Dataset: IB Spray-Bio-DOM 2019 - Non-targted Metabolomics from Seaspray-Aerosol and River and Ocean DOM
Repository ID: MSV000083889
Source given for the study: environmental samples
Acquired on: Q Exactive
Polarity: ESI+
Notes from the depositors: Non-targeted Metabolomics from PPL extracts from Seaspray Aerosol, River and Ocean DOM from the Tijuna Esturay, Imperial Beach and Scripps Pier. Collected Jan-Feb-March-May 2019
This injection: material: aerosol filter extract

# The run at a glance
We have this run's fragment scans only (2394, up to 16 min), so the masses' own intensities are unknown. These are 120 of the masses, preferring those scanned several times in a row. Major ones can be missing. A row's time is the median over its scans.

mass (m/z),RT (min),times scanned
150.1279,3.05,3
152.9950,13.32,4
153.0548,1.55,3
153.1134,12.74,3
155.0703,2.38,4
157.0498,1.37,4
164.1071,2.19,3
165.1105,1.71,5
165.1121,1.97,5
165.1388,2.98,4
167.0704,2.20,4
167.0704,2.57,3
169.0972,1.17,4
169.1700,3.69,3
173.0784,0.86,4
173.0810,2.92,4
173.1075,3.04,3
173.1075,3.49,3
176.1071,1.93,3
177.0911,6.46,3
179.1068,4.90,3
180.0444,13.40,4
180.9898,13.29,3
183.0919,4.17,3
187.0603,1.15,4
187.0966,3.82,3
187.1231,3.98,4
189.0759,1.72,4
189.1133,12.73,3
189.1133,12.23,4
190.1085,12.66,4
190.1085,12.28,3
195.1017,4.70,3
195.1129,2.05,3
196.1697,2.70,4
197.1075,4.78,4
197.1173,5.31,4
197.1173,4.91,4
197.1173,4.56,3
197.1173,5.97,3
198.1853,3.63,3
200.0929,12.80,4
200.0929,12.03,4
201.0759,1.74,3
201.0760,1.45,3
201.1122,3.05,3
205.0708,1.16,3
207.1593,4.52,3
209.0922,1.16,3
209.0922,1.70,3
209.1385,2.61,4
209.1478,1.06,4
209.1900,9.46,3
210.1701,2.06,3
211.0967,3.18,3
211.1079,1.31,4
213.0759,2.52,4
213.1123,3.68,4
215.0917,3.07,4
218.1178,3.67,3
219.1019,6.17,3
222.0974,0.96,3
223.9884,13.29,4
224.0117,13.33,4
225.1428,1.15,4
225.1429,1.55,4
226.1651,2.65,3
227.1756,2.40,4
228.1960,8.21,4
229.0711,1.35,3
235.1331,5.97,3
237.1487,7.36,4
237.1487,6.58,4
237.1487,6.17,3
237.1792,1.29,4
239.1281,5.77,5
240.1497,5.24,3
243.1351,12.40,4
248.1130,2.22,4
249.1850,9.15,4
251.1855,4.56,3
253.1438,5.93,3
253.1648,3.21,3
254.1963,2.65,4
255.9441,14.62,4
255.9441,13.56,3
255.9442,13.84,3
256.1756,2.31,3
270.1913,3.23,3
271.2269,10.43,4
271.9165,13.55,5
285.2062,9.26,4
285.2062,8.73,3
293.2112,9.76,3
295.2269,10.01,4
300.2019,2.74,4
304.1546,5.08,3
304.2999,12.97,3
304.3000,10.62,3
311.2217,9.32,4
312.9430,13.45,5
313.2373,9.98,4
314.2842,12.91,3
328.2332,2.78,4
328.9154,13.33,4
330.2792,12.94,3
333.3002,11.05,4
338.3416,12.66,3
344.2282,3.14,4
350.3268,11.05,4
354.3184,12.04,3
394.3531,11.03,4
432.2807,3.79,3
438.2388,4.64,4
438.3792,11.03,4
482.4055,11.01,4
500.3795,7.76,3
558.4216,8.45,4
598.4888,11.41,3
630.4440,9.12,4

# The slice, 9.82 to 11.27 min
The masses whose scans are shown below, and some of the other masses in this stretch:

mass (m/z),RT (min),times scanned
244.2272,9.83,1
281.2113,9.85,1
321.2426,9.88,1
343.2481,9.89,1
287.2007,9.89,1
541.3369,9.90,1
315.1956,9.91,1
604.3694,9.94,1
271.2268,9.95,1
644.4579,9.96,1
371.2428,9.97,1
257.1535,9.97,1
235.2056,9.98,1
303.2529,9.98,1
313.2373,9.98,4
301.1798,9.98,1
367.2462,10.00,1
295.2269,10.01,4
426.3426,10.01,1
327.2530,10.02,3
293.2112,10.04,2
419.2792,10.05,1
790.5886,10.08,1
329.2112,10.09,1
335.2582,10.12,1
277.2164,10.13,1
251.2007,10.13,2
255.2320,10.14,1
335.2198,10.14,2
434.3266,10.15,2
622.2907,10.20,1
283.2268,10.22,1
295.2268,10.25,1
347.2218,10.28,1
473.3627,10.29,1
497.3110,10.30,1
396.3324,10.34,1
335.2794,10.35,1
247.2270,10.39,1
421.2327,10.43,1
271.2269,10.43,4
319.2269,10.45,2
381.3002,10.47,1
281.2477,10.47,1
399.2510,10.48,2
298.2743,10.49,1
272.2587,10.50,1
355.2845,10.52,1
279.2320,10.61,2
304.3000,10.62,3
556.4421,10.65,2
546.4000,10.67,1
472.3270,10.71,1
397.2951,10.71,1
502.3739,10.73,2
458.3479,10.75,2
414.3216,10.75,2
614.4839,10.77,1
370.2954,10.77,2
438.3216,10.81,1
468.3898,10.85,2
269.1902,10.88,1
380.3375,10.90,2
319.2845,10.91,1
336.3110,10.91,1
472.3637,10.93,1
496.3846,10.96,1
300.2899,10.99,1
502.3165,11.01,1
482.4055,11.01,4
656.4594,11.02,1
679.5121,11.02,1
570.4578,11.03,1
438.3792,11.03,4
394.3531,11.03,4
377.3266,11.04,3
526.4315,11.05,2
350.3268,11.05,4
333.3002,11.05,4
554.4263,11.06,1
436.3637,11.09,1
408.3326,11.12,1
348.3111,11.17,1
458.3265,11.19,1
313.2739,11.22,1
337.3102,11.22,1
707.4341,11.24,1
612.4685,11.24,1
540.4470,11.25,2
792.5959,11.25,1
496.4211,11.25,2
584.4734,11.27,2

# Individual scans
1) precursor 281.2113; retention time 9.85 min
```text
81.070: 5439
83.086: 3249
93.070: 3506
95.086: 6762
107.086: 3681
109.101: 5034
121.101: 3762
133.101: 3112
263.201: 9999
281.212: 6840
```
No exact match. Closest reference: FA 18:2;O3 ([M+H-2H2O]+ 293.2111), shifted by -12.0000 (-C). (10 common, 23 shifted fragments) That gives C17H29O3+. The link is tentative.
Peaks:
  m/z 281.212 C17H29O3+ precursor
  m/z 263.201 C17H27O2+ loss of H2O
  m/z 109.101 C8H13+ loss of C9H16O3
  m/z 107.086 C8H11+ loss of C9H18O3
  m/z 95.086 C7H11+ loss of C10H18O3
  m/z 93.070 C7H9+ loss of C10H20O3
  m/z 83.086 C6H11+ loss of C11H18O3
  m/z 81.070 C6H9+

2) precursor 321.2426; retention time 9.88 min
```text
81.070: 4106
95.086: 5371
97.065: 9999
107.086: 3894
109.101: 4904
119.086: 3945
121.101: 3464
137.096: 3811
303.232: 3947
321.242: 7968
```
Composition C20H33O3+; not identified further.
Peaks:
  m/z 321.242 C20H33O3+ precursor
  m/z 303.232 C20H31O2+ loss of H2O
  m/z 137.096 C9H13O+ loss of C11H20O2
  m/z 119.086 C9H11+
  m/z 109.101 C8H13+
  m/z 107.086 C8H11+
  m/z 97.065 C6H9O+
  m/z 95.086 C7H11+
  m/z 81.070 C6H9+

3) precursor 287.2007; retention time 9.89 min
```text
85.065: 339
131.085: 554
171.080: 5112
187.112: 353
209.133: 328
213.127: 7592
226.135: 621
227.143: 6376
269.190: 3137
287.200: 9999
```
Composition C19H27O2+; not identified further.
Peaks:
  m/z 287.200 C19H27O2+ precursor
  m/z 269.190 C19H25O+ loss of H2O
  m/z 227.143 C16H19O+ loss of C3H8O
  m/z 213.127 C15H17O+ loss of C4H10O
  m/z 209.133 C16H17+
  m/z 187.112 C13H15O+ loss of C6H12O
  m/z 171.080 C12H11O+ loss of C7H16O
  m/z 131.085 C10H11+ loss of C9H16O2
  m/z 85.065 C5H9O+

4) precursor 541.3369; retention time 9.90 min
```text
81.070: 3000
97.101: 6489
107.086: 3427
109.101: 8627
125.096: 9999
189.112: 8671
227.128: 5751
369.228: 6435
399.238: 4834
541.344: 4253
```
Formula only (level 4): ion C29H49O9+; adduct uncertain.
Peaks:
  m/z 541.344 C29H49O9+ precursor
  m/z 399.238 C21H35O7+ loss of C8H14O2
  m/z 369.228 C20H33O6+ loss of C9H16O3
  m/z 227.128 C12H19O4+
  m/z 189.112 C9H17O4+
  m/z 125.096 C8H13O+
  m/z 109.101 C8H13+
  m/z 107.086 C8H11+
  m/z 97.101 C7H13+
  m/z 81.070 C6H9+

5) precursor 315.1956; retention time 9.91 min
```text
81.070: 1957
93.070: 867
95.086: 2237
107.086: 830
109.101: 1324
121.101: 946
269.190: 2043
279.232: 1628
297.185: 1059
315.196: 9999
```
Level 3: related to the [M+H-H2O]+ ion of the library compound, C=C1CCC2C(C)(C(=O)O)CCCC2(C)C1CCC(=CCO)CO, with -H4 (-4.0313 Da). (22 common, 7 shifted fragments) That gives C20H27O3+. The scaffold is a hypothesis.
Peaks:
  m/z 315.196 C20H27O3+ precursor
  m/z 297.185 C20H25O2+ loss of H2O
  m/z 269.190 C19H25O+ loss of CH2O2
  m/z 109.101 C8H13+
  m/z 107.086 C8H11+
  m/z 95.086 C7H11+
  m/z 93.070 C7H9+
  m/z 81.070 C6H9+

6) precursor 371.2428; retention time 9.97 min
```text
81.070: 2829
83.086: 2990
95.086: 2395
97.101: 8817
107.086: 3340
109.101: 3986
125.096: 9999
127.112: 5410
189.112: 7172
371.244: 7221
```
Best ion formula, uncertain: C20H35O6+.
Peaks:
  m/z 371.244 C20H35O6+ precursor
  m/z 189.112 C9H17O4+ loss of C11H18O2
  m/z 127.112 C8H15O+
  m/z 125.096 C8H13O+
  m/z 109.101 C8H13+
  m/z 107.086 C8H11+
  m/z 97.101 C7H13+
  m/z 95.086 C7H11+
  m/z 83.086 C6H11+
  m/z 81.070 C6H9+

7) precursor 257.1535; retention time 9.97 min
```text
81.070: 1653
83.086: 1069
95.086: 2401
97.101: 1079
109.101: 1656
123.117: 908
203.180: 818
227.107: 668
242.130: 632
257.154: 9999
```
Composition C17H21O2+; not identified further.
Peaks:
  m/z 257.154 C17H21O2+ precursor
  m/z 242.130 C16H18O2+•
  m/z 227.107 C15H15O2+ loss of C2H6
  m/z 123.117 C9H15+ loss of C8H6O2
  m/z 109.101 C8H13+ loss of C9H8O2
  m/z 97.101 C7H13+ loss of C10H8O2
  m/z 95.086 C7H11+ loss of C10H10O2
  m/z 83.086 C6H11+ loss of C11H10O2
  m/z 81.070 C6H9+ loss of C11H12O2

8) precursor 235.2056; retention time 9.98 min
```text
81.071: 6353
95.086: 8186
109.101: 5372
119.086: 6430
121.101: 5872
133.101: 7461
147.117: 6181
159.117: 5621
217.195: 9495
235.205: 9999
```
Composition C16H27O+; not identified further.
Peaks:
  m/z 235.205 C16H27O+ precursor
  m/z 217.195 C16H25+ loss of H2O
  m/z 147.117 C11H15+ loss of C5H12O
  m/z 119.086 C9H11+ loss of C7H16O
  m/z 109.101 C8H13+ loss of C8H14O
  m/z 95.086 C7H11+ loss of C9H16O

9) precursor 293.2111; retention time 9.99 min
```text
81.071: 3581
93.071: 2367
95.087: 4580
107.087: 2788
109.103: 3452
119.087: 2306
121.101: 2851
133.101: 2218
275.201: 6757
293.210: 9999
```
Composition C18H29O3+; not identified further. Likely class: Fatty Acyls.
Peaks:
  m/z 293.210 C18H29O3+ precursor
  m/z 275.201 C18H27O2+ loss of H2O

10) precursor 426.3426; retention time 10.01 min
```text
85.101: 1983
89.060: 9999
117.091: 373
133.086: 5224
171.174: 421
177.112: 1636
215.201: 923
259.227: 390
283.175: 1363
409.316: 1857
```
Likely formula C21H44O7 ([M+NH4]+, ion C21H48NO7+). Likely class: Organooxygen compounds.
Possible structures for C21H44O7 [M+NH4]+ (probability):
  CCCCCCCCCOCCOCCOCCOCCOCCOCCO (49%)
  none of these (51%)
Peaks:
  m/z 409.316 C21H45O7+ loss of NH3
  m/z 283.175 C12H27O7+ loss of C9H21N
  m/z 215.201 C13H27O2+
  m/z 177.112 C8H17O4+
  m/z 171.174 C11H23O+
  m/z 89.060 C4H9O2+
  m/z 85.101 C6H13+

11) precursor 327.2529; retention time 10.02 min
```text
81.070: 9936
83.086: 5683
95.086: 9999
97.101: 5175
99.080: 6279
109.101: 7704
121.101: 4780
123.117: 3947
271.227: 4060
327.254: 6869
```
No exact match. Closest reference: FA 18:1;O2 ([M+H-H2O]+ 297.2424), shifted by +30.0106 (+CH2O). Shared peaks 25, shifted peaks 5. That gives C19H35O4+. The formula is firmer than the structure.
Peaks:
  m/z 327.254 C19H35O4+ precursor
  m/z 123.117 C9H15+
  m/z 109.101 C8H13+
  m/z 99.080 C6H11O+
  m/z 97.101 C7H13+
  m/z 95.086 C7H11+
  m/z 83.086 C6H11+
  m/z 81.070 C6H9+

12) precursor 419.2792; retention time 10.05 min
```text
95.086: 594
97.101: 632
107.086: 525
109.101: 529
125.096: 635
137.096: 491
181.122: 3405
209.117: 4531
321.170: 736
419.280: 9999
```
Composition C25H39O5+; not identified further. Likely class: Prenol lipids.
Peaks:
  m/z 419.280 C25H39O5+ precursor
  m/z 321.170 C18H25O5+ loss of C7H14
  m/z 209.117 C12H17O3+
  m/z 181.122 C11H17O2+
  m/z 137.096 C9H13O+
  m/z 125.096 C8H13O+
  m/z 109.101 C8H13+
  m/z 107.086 C8H11+
  m/z 97.101 C7H13+
  m/z 95.086 C7H11+

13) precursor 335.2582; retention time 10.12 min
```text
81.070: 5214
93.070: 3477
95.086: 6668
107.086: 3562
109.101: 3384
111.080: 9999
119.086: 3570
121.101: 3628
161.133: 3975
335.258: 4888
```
Composition C21H35O3+; not identified further. Possibly formed in the source.
Peaks:
  m/z 335.258 C21H35O3+ precursor
  m/z 161.133 C12H17+ loss of C9H18O3
  m/z 119.086 C9H11+
  m/z 111.080 C7H11O+
  m/z 109.101 C8H13+
  m/z 107.086 C8H11+
  m/z 95.086 C7H11+
  m/z 93.070 C7H9+
  m/z 81.070 C6H9+

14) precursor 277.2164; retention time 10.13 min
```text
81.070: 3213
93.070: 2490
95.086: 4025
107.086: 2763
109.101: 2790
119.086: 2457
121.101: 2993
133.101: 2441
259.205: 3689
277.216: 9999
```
Composition C18H29O2+; not identified further.
Peaks:
  m/z 277.216 C18H29O2+ precursor
  m/z 259.205 C18H27O+ loss of H2O
  m/z 119.086 C9H11+ loss of C9H18O2
  m/z 109.101 C8H13+ loss of C10H16O2
  m/z 107.086 C8H11+ loss of C10H18O2
  m/z 95.086 C7H11+ loss of C11H18O2
  m/z 93.070 C7H9+ loss of C11H20O2
  m/z 81.070 C6H9+ loss of C12H20O2

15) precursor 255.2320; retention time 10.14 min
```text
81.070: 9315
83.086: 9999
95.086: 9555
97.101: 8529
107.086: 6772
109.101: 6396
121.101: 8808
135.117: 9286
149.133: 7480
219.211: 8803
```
Composition C16H31O2+; not identified further. Likely class: Fatty Acyls.
Peaks:
  m/z 219.211 C16H27+ loss of 2 H2O
  m/z 135.117 C10H15+
  m/z 109.101 C8H13+ loss of C8H18O2
  m/z 107.086 C8H11+
  m/z 97.101 C7H13+ loss of C9H18O2
  m/z 95.086 C7H11+ loss of C9H20O2
  m/z 83.086 C6H11+ loss of C10H20O2
  m/z 81.070 C6H9+ loss of C10H22O2

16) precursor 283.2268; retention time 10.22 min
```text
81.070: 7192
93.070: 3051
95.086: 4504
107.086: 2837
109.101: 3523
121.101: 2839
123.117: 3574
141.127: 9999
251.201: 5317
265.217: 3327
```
Composition C17H31O3+; not identified further.
Peaks:
  m/z 265.217 C17H29O2+ loss of H2O
  m/z 251.201 C16H27O2+ loss of CH4O
  m/z 141.127 C9H17O+ loss of C8H14O2
  m/z 123.117 C9H15+ loss of C8H16O3
  m/z 109.101 C8H13+ loss of C9H18O3
  m/z 107.086 C8H11+ loss of C9H20O3
  m/z 95.086 C7H11+ loss of C10H20O3
  m/z 93.070 C7H9+ loss of C10H22O3
  m/z 81.070 C6H9+

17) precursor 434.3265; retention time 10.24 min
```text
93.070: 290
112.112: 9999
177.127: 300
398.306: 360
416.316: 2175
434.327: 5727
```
Composition C26H44NO4+; not identified further.
Peaks:
  m/z 434.327 C26H44NO4+ precursor
  m/z 416.316 C26H42NO3+ loss of H2O
  m/z 112.112 C7H14N+

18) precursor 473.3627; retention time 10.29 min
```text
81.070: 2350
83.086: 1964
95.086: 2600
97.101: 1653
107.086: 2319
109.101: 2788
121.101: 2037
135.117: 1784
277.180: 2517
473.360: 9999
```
Level 3: C30H48O4 | [M+H]+ | CC12CCC3(C)C4CCC(O)C(C)(C)C4=CC(=O)C3C1(C)CCC2C(C)C(O)C=CC(C)(C)O or isomer.
Peaks:
  m/z 473.360 C30H49O4+ precursor
  m/z 135.117 C10H15+
  m/z 109.101 C8H13+
  m/z 107.086 C8H11+
  m/z 95.086 C7H11+
  m/z 83.086 C6H11+
  m/z 81.070 C6H9+

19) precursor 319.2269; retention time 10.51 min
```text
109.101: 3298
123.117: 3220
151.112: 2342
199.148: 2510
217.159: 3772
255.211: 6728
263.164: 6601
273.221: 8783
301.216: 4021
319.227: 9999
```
Composition C20H31O3+; not identified further. Likely class: Prenol lipids.
Peaks:
  m/z 319.227 C20H31O3+ precursor
  m/z 301.216 C20H29O2+ loss of H2O
  m/z 273.221 C19H29O+ loss of CH2O2
  m/z 263.164 C16H23O3+ loss of C4H8
  m/z 255.211 C19H27+ loss of CH2O2 + H2O
  m/z 217.159 C15H21O+ loss of C5H10O2
  m/z 199.148 C15H19+ loss of C5H12O3
  m/z 151.112 C10H15O+ loss of C10H16O2
  m/z 123.117 C9H15+ loss of C11H16O3
  m/z 109.101 C8H13+

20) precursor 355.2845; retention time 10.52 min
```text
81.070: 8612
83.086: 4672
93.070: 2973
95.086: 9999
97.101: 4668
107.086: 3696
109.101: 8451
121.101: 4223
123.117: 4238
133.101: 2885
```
Composition C21H39O4+; not identified further.
Peaks:
  m/z 123.117 C9H15+
  m/z 109.101 C8H13+
  m/z 107.086 C8H11+
  m/z 97.101 C7H13+
  m/z 95.086 C7H11+
  m/z 93.070 C7H9+
  m/z 83.086 C6H11+
  m/z 81.070 C6H9+

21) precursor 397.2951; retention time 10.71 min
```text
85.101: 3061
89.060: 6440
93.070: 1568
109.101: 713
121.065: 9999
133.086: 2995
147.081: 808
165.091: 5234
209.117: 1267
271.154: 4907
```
Composition C23H41O5+; not identified further.
Peaks:
  m/z 271.154 C14H23O5+ loss of C9H18
  m/z 209.117 C12H17O3+ loss of C11H24O2
  m/z 165.091 C10H13O2+
  m/z 147.081 C10H11O+
  m/z 121.065 C8H9O+
  m/z 109.101 C8H13+
  m/z 93.070 C7H9+
  m/z 85.101 C6H13+

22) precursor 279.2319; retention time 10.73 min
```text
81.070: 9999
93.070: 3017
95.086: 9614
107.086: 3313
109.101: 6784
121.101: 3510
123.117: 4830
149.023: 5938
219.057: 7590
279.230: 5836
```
Composition C18H31O2+; not identified further.
Peaks:
  m/z 279.230 C18H31O2+ precursor
  m/z 123.117 C9H15+ loss of C9H16O2
  m/z 109.101 C8H13+ loss of C10H18O2
  m/z 107.086 C8H11+ loss of C10H20O2
  m/z 95.086 C7H11+ loss of C11H20O2
  m/z 93.070 C7H9+ loss of C11H22O2
  m/z 81.070 C6H9+ loss of C12H22O2

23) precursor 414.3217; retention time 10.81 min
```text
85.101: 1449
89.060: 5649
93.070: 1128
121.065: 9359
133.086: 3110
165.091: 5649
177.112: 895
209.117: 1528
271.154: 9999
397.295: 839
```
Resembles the [M+NH4]+ spectrum of MG 18:3 (m/z 370.2952); the precursor differs by +C2H4O. 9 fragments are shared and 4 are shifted. Formula C23H40O5, [M+NH4]+. The link is tentative.
Peaks:
  m/z 271.154 C14H23O5+ loss of C9H21N
  m/z 209.117 C12H17O3+
  m/z 165.091 C10H13O2+
  m/z 121.065 C8H9O+
  m/z 93.070 C7H9+
  m/z 85.101 C6H13+

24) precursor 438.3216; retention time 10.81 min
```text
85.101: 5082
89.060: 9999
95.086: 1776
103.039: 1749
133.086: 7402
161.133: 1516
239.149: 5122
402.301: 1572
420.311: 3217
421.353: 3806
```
Composition C25H44NO5+; not identified further.
Peaks:
  m/z 420.311 C25H42NO4+ loss of H2O
  m/z 402.301 C25H40NO3+ loss of 2 H2O
  m/z 161.133 C12H17+
  m/z 103.039 C4H7O3+
  m/z 95.086 C7H11+
  m/z 85.101 C6H13+

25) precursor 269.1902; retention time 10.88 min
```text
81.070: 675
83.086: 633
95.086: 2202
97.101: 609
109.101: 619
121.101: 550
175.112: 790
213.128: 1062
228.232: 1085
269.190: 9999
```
Composition C19H25O+; not identified further.
Peaks:
  m/z 269.190 C19H25O+ precursor
  m/z 213.128 C15H17O+ loss of C4H8
  m/z 175.112 C12H15O+ loss of C7H10
  m/z 109.101 C8H13+ loss of C11H12O
  m/z 97.101 C7H13+ loss of C12H12O
  m/z 95.086 C7H11+ loss of C12H14O
  m/z 83.086 C6H11+ loss of C13H14O
  m/z 81.070 C6H9+ loss of C13H16O

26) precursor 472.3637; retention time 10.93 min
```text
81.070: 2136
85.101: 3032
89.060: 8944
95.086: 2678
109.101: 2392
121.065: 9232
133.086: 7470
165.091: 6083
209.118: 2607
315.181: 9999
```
Likely formula C26H46O6 ([M+NH4]+, ion C26H50NO6+). Likely class: Benzene and substituted derivatives.
Possible structures for C26H46O6 [M+NH4]+ (probability):
  CCCCCCCC(C)(C)c1ccc(OCCOCCOCCOCCOCCO)cc1 (in silico) (7%)
  CCCCCCCCCCc1ccc(OCCOCCOCCOCCOCCO)cc1 (in silico) (6%)
  none of these (87%)
Peaks:
  m/z 315.181 C16H27O6+ loss of C10H23N
  m/z 209.118 C12H17O3+
  m/z 165.091 C10H13O2+
  m/z 121.065 C8H9O+
  m/z 109.101 C8H13+
  m/z 95.086 C7H11+
  m/z 85.101 C6H13+
  m/z 81.070 C6H9+

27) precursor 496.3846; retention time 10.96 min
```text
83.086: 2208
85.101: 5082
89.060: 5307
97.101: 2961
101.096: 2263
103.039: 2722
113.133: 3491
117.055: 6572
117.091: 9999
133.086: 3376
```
Likely formula C25H50O8 ([M+NH4]+, ion C25H54NO8+).
Peaks:
  m/z 117.091 C6H13O2+
  m/z 117.055 C5H9O3+
  m/z 113.133 C8H17+
  m/z 103.039 C4H7O3+
  m/z 101.096 C6H13O+
  m/z 97.101 C7H13+
  m/z 89.060 C4H9O2+
  m/z 85.101 C6H13+
  m/z 83.086 C6H11+

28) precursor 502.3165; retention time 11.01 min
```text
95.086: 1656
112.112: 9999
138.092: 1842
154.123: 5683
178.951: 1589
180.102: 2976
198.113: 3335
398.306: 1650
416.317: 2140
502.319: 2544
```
Composition C29H44NO6+; not identified further.
Peaks:
  m/z 502.319 C29H44NO6+ precursor
  m/z 416.317 C26H42NO3+ loss of C3H2O3
  m/z 398.306 C26H40NO2+ loss of C3H4O4
  m/z 198.113 C10H16NO3+
  m/z 180.102 C10H14NO2+
  m/z 154.123 C9H16NO+
  m/z 138.092 C8H12NO+
  m/z 112.112 C7H14N+
  m/z 95.086 C7H11+

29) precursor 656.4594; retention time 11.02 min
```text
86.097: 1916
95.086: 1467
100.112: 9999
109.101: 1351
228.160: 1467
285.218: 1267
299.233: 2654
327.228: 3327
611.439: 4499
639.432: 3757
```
Likely formula C33H58N4O8 ([M+NH4]+, ion C33H62N5O8+). Likely class: Peptidomimetics.
Possible structures for C33H58N4O8 [M+NH4]+ (probability):
  CC(C)CC1NC(=O)C(C(C)C)NC(=O)CC(C)COC(=O)C(CC(C)C)N(C)C(=O)C(C(C)C)NC(=O)C(C(C)C)OC1=O (11%)
  Sporidesmolide-I, CC(C)CC1N=C(O)C(C(C)C)N=C(O)C(C(C)C)OC(=O)C(CC(C)C)N(C)C(=O)C(C(C)C)N=C(O)C(C(C)C)OC1=O (6%)
  none of these (83%)
Peaks:
  m/z 639.432 C33H59N4O8+ loss of NH3
  m/z 611.439 C32H59N4O7+ loss of CH3NO
  m/z 327.228 C17H31N2O4+
  m/z 299.233 C16H31N2O3+
  m/z 285.218 C15H29N2O3+
  m/z 228.160 C12H22NO3+
  m/z 109.101 C8H13+
  m/z 100.112 C6H14N+
  m/z 95.086 C7H11+
  m/z 86.097 C5H12N+

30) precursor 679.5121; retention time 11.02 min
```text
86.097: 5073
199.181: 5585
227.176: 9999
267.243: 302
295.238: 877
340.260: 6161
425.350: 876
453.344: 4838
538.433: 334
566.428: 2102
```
Composition C36H67N6O6+; not identified further. Likely class: Carboxylic acids and derivatives.
Peaks:
  m/z 566.428 C30H56N5O5+ loss of C6H11NO
  m/z 453.344 C24H45N4O4+
  m/z 425.350 C23H45N4O3+
  m/z 340.260 C18H34N3O3+
  m/z 295.238 C17H31N2O2+
  m/z 227.176 C12H23N2O2+
  m/z 199.181 C11H23N2O+
  m/z 86.097 C5H12N+

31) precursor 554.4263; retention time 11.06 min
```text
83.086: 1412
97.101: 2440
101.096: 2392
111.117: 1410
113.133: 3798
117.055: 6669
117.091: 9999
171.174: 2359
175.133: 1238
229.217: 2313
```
Likely formula C28H56O9 ([M+NH4]+, ion C28H60NO9+).
Peaks:
  m/z 229.217 C14H29O2+
  m/z 175.133 C9H19O3+
  m/z 171.174 C11H23O+
  m/z 117.091 C6H13O2+
  m/z 117.055 C5H9O3+
  m/z 113.133 C8H17+
  m/z 111.117 C8H15+
  m/z 101.096 C6H13O+
  m/z 97.101 C7H13+
  m/z 83.086 C6H11+

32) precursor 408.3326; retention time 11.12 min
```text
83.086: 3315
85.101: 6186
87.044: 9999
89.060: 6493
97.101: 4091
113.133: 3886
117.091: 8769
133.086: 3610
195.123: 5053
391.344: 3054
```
Likely formula C21H42O6 ([M+NH4]+, ion C21H46NO6+).
Peaks:
  m/z 195.123 C8H19O5+
  m/z 117.091 C6H13O2+
  m/z 113.133 C8H17+
  m/z 97.101 C7H13+
  m/z 87.044 C4H7O2+
  m/z 85.101 C6H13+
  m/z 83.086 C6H11+

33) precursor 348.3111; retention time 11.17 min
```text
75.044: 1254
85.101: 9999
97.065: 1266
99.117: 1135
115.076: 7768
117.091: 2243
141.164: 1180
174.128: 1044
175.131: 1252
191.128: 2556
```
Best ion formula, uncertain: C19H42NO4+.
Peaks:
  m/z 191.128 C9H19O4+ loss of C10H23N
  m/z 141.164 C10H21+
  m/z 117.091 C6H13O2+
  m/z 115.076 C6H11O2+
  m/z 99.117 C7H15+
  m/z 97.065 C6H9O+
  m/z 85.101 C6H13+
  m/z 75.044 C3H7O2+

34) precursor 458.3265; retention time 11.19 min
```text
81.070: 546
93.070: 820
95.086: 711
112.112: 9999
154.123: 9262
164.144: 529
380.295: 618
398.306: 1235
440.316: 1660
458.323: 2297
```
Composition C28H44NO4+; not identified further.
Peaks:
  m/z 458.323 C28H44NO4+ precursor
  m/z 440.316 C28H42NO3+ loss of H2O
  m/z 398.306 C26H40NO2+ loss of C2H4O2
  m/z 380.295 C26H38NO+ loss of C2H6O3
  m/z 164.144 C11H18N+
  m/z 154.123 C9H16NO+
  m/z 112.112 C7H14N+
  m/z 95.086 C7H11+
  m/z 93.070 C7H9+
  m/z 81.070 C6H9+

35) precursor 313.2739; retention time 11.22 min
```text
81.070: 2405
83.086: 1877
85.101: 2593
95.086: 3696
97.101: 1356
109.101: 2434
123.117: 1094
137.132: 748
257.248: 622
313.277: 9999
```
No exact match. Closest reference: FA 18:2;O ([M+H]+ 297.2424), shifted by +16.0313 (+CH4). (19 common, 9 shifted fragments) So [M+H]+ of C19H36O3. The link is tentative.
Peaks:
  m/z 313.277 C19H37O3+ precursor
  m/z 137.132 C10H17+ loss of C9H20O3
  m/z 123.117 C9H15+ loss of C10H22O3
  m/z 109.101 C8H13+
  m/z 97.101 C7H13+
  m/z 95.086 C7H11+
  m/z 85.101 C6H13+
  m/z 83.086 C6H11+
  m/z 81.070 C6H9+

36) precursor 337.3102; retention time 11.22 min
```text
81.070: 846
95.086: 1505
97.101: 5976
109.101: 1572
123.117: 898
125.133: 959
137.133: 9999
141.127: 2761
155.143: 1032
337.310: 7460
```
Composition C22H41O2+; not identified further.
Peaks:
  m/z 337.310 C22H41O2+ precursor
  m/z 155.143 C10H19O+ loss of C12H22O
  m/z 141.127 C9H17O+ loss of C13H24O
  m/z 137.133 C10H17+
  m/z 125.133 C9H17+
  m/z 123.117 C9H15+
  m/z 109.101 C8H13+
  m/z 97.101 C7H13+
  m/z 95.086 C7H11+
  m/z 81.070 C6H9+

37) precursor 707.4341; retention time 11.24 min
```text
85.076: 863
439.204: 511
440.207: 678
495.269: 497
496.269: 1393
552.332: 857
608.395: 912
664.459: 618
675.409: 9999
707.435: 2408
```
Tentatively CCC1(C2OC(C3OC(O)(CO)C(C)CC3C)CC2C)CCC(C2(C)CCC3(CC(OC)C(C)C(C(C)C(OC)C(C)C(=O)O)O3)O2)O1 or a related isomer (C37H64O11, [M+Na]+). Likely class: Fatty Acyls. Another ion of the same compound would help confirm this.
Peaks:
  m/z 707.435 C37H64NaO11+ precursor
  m/z 675.409 C36H60NaO10+ loss of CH4O

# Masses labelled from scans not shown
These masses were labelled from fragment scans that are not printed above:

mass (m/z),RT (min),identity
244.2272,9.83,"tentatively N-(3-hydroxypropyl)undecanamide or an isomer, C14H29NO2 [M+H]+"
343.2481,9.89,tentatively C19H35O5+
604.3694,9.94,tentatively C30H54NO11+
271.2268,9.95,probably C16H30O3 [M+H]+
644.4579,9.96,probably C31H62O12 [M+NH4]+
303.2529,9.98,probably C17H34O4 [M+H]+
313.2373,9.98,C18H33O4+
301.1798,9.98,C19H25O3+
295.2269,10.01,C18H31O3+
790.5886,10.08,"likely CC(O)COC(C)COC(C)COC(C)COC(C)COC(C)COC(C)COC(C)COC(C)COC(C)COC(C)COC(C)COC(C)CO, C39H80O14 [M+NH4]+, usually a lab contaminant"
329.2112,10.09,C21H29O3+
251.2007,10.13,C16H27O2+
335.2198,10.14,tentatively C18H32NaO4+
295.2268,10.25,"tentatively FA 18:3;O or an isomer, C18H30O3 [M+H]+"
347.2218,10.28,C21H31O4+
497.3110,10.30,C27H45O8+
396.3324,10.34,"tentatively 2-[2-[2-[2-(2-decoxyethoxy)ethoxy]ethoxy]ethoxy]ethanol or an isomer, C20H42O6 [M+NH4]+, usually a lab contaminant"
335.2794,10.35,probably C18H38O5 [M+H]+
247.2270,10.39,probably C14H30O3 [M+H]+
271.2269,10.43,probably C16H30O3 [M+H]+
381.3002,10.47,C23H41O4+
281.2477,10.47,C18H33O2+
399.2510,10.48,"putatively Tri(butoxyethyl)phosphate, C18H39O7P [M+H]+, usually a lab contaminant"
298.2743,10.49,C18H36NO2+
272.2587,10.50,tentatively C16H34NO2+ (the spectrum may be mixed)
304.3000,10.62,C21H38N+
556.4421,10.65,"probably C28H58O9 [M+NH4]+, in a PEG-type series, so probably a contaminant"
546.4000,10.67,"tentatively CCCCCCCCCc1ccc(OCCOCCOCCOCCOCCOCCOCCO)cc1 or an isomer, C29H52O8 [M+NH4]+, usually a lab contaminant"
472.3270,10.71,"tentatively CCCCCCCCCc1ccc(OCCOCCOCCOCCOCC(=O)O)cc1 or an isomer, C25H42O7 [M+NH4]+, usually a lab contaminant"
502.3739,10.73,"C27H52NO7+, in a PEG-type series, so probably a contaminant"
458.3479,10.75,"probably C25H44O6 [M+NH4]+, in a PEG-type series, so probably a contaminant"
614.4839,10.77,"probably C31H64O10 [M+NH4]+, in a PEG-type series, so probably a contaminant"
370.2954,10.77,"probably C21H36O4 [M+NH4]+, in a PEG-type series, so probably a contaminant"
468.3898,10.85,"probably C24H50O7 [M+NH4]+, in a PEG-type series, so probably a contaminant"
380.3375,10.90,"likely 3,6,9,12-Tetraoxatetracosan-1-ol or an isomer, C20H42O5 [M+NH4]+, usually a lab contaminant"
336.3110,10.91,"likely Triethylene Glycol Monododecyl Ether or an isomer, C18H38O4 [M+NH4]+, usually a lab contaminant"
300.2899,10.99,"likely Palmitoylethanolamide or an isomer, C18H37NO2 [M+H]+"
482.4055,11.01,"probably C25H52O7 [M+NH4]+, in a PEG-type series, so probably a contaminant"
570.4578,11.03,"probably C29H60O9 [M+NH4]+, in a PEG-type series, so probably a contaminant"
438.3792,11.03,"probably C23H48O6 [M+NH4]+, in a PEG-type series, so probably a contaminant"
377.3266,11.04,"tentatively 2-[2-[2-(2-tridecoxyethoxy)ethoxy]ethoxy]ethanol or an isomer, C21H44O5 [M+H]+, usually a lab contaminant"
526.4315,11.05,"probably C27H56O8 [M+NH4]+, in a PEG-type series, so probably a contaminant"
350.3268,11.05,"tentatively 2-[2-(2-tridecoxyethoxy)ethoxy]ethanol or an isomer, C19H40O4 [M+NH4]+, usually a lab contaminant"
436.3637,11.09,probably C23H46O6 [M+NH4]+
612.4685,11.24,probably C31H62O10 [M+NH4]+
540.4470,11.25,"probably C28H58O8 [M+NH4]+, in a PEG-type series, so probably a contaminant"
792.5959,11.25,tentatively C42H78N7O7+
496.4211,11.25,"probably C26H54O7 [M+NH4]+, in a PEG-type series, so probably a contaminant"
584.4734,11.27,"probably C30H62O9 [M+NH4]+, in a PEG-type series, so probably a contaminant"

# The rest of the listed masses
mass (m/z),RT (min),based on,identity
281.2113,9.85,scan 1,C17H29O3+
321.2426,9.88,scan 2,C20H33O3+
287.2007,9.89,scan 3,C19H27O2+
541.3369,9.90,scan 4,C29H49O9+
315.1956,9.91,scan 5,C20H27O3+
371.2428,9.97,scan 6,tentatively C20H35O6+
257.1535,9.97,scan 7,C17H21O2+
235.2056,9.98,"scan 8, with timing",probably [M+H-2H2O]+ of the molecule that gives 271.2268 (C16H30O3)
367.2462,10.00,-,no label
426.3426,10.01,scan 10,"probably C21H44O7 [M+NH4]+, in a PEG-type series, so probably a contaminant"
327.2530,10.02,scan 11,C19H35O4+
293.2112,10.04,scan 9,C18H29O3+
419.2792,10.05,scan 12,C25H39O5+
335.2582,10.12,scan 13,C21H35O3+
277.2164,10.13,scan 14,C18H29O2+
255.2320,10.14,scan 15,C16H31O2+
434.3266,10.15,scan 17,C26H44NO4+
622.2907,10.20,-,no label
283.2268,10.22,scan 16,C17H31O3+
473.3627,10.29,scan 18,"tentatively CC(C(O)C=CC(C)(C)O)C1CCC2(C)C3C(=O)C=C4C(CCC(O)C4(C)C)C3(C)CCC12C or an isomer, C30H48O4 [M+H]+"
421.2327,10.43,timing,"probably [M+Na]+ of the molecule that gives 399.2510 (putatively Tri(butoxyethyl)phosphate), usually a lab contaminant"
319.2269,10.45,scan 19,C20H31O3+
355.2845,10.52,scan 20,C21H39O4+
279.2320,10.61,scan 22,C18H31O2+
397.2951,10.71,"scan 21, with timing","probably [M+H]+ of the molecule that gives 414.3216 (C23H40O5), in a PEG-type series, so probably a contaminant"
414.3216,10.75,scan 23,"probably C23H40O5 [M+NH4]+, in a PEG-type series, so probably a contaminant"
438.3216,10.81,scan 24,C25H44NO5+
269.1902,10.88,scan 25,C19H25O+
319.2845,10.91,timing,"probably [M+H]+ of the molecule that gives 336.3110 (likely Triethylene Glycol Monododecyl Ether or an isomer), usually a lab contaminant"
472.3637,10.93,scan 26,probably C26H46O6 [M+NH4]+
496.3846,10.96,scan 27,probably C25H50O8 [M+NH4]+
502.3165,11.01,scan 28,C29H44NO6+
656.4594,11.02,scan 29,probably C33H58N4O8 [M+NH4]+
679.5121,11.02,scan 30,C36H67N6O6+
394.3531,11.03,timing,"probably [M+NH4]+ of the molecule that gives 377.3266 (C21H44O5), usually a lab contaminant"
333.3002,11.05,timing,"probably [M+H]+ of the molecule that gives 350.3268 (tentatively 2-[2-(2-tridecoxyethoxy)ethoxy]ethanol or an isomer), usually a lab contaminant"
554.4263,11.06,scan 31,probably C28H56O9 [M+NH4]+
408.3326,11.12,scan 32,probably C21H42O6 [M+NH4]+
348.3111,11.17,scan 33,tentatively C19H42NO4+
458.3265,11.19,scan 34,C28H44NO4+
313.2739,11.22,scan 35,probably C19H36O3 [M+H]+
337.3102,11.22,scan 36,C22H41O2+
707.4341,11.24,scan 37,"tentatively CCC1(C2OC(C3OC(O)(CO)C(C)CC3C)CC2C)CCC(C2(C)CCC3(CC(OC)C(C)C(C(C)C(OC)C(C)C(=O)O)O3)O2)O1 or an isomer, C37H64O11 [M+Na]+"

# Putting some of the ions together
- At 9.95 min, 2 masses probably come from one molecule, C16H30O3: 271.2268 [M+H]+ and 235.2056 [M+H-2H2O]+.
- At 10.48 min, 2 masses probably come from one molecule, putatively Tri(butoxyethyl)phosphate (C18H39O7P), usually a lab contaminant: 399.2510 [M+H]+ and 421.2327 [M+Na]+.
- At 10.75 min, 2 masses probably come from one molecule, C23H40O5, in a PEG-type series, so probably a contaminant: 414.3216 [M+NH4]+ and 397.2951 [M+H]+.
- At 10.91 min, 2 masses probably come from one molecule, likely Triethylene Glycol Monododecyl Ether or an isomer (C18H38O4), usually a lab contaminant: 336.3110 [M+NH4]+ and 319.2845 [M+H]+.
- At 11.04 min, 2 masses probably come from one molecule, tentatively 2-[2-[2-(2-tridecoxyethoxy)ethoxy]ethoxy]ethanol or an isomer (C21H44O5), usually a lab contaminant: 377.3266 [M+H]+ and 394.3531 [M+NH4]+.
- At 11.05 min, 2 masses probably come from one molecule, tentatively 2-[2-(2-tridecoxyethoxy)ethoxy]ethanol or an isomer (C19H40O4), usually a lab contaminant: 350.3268 [M+NH4]+ and 333.3002 [M+H]+.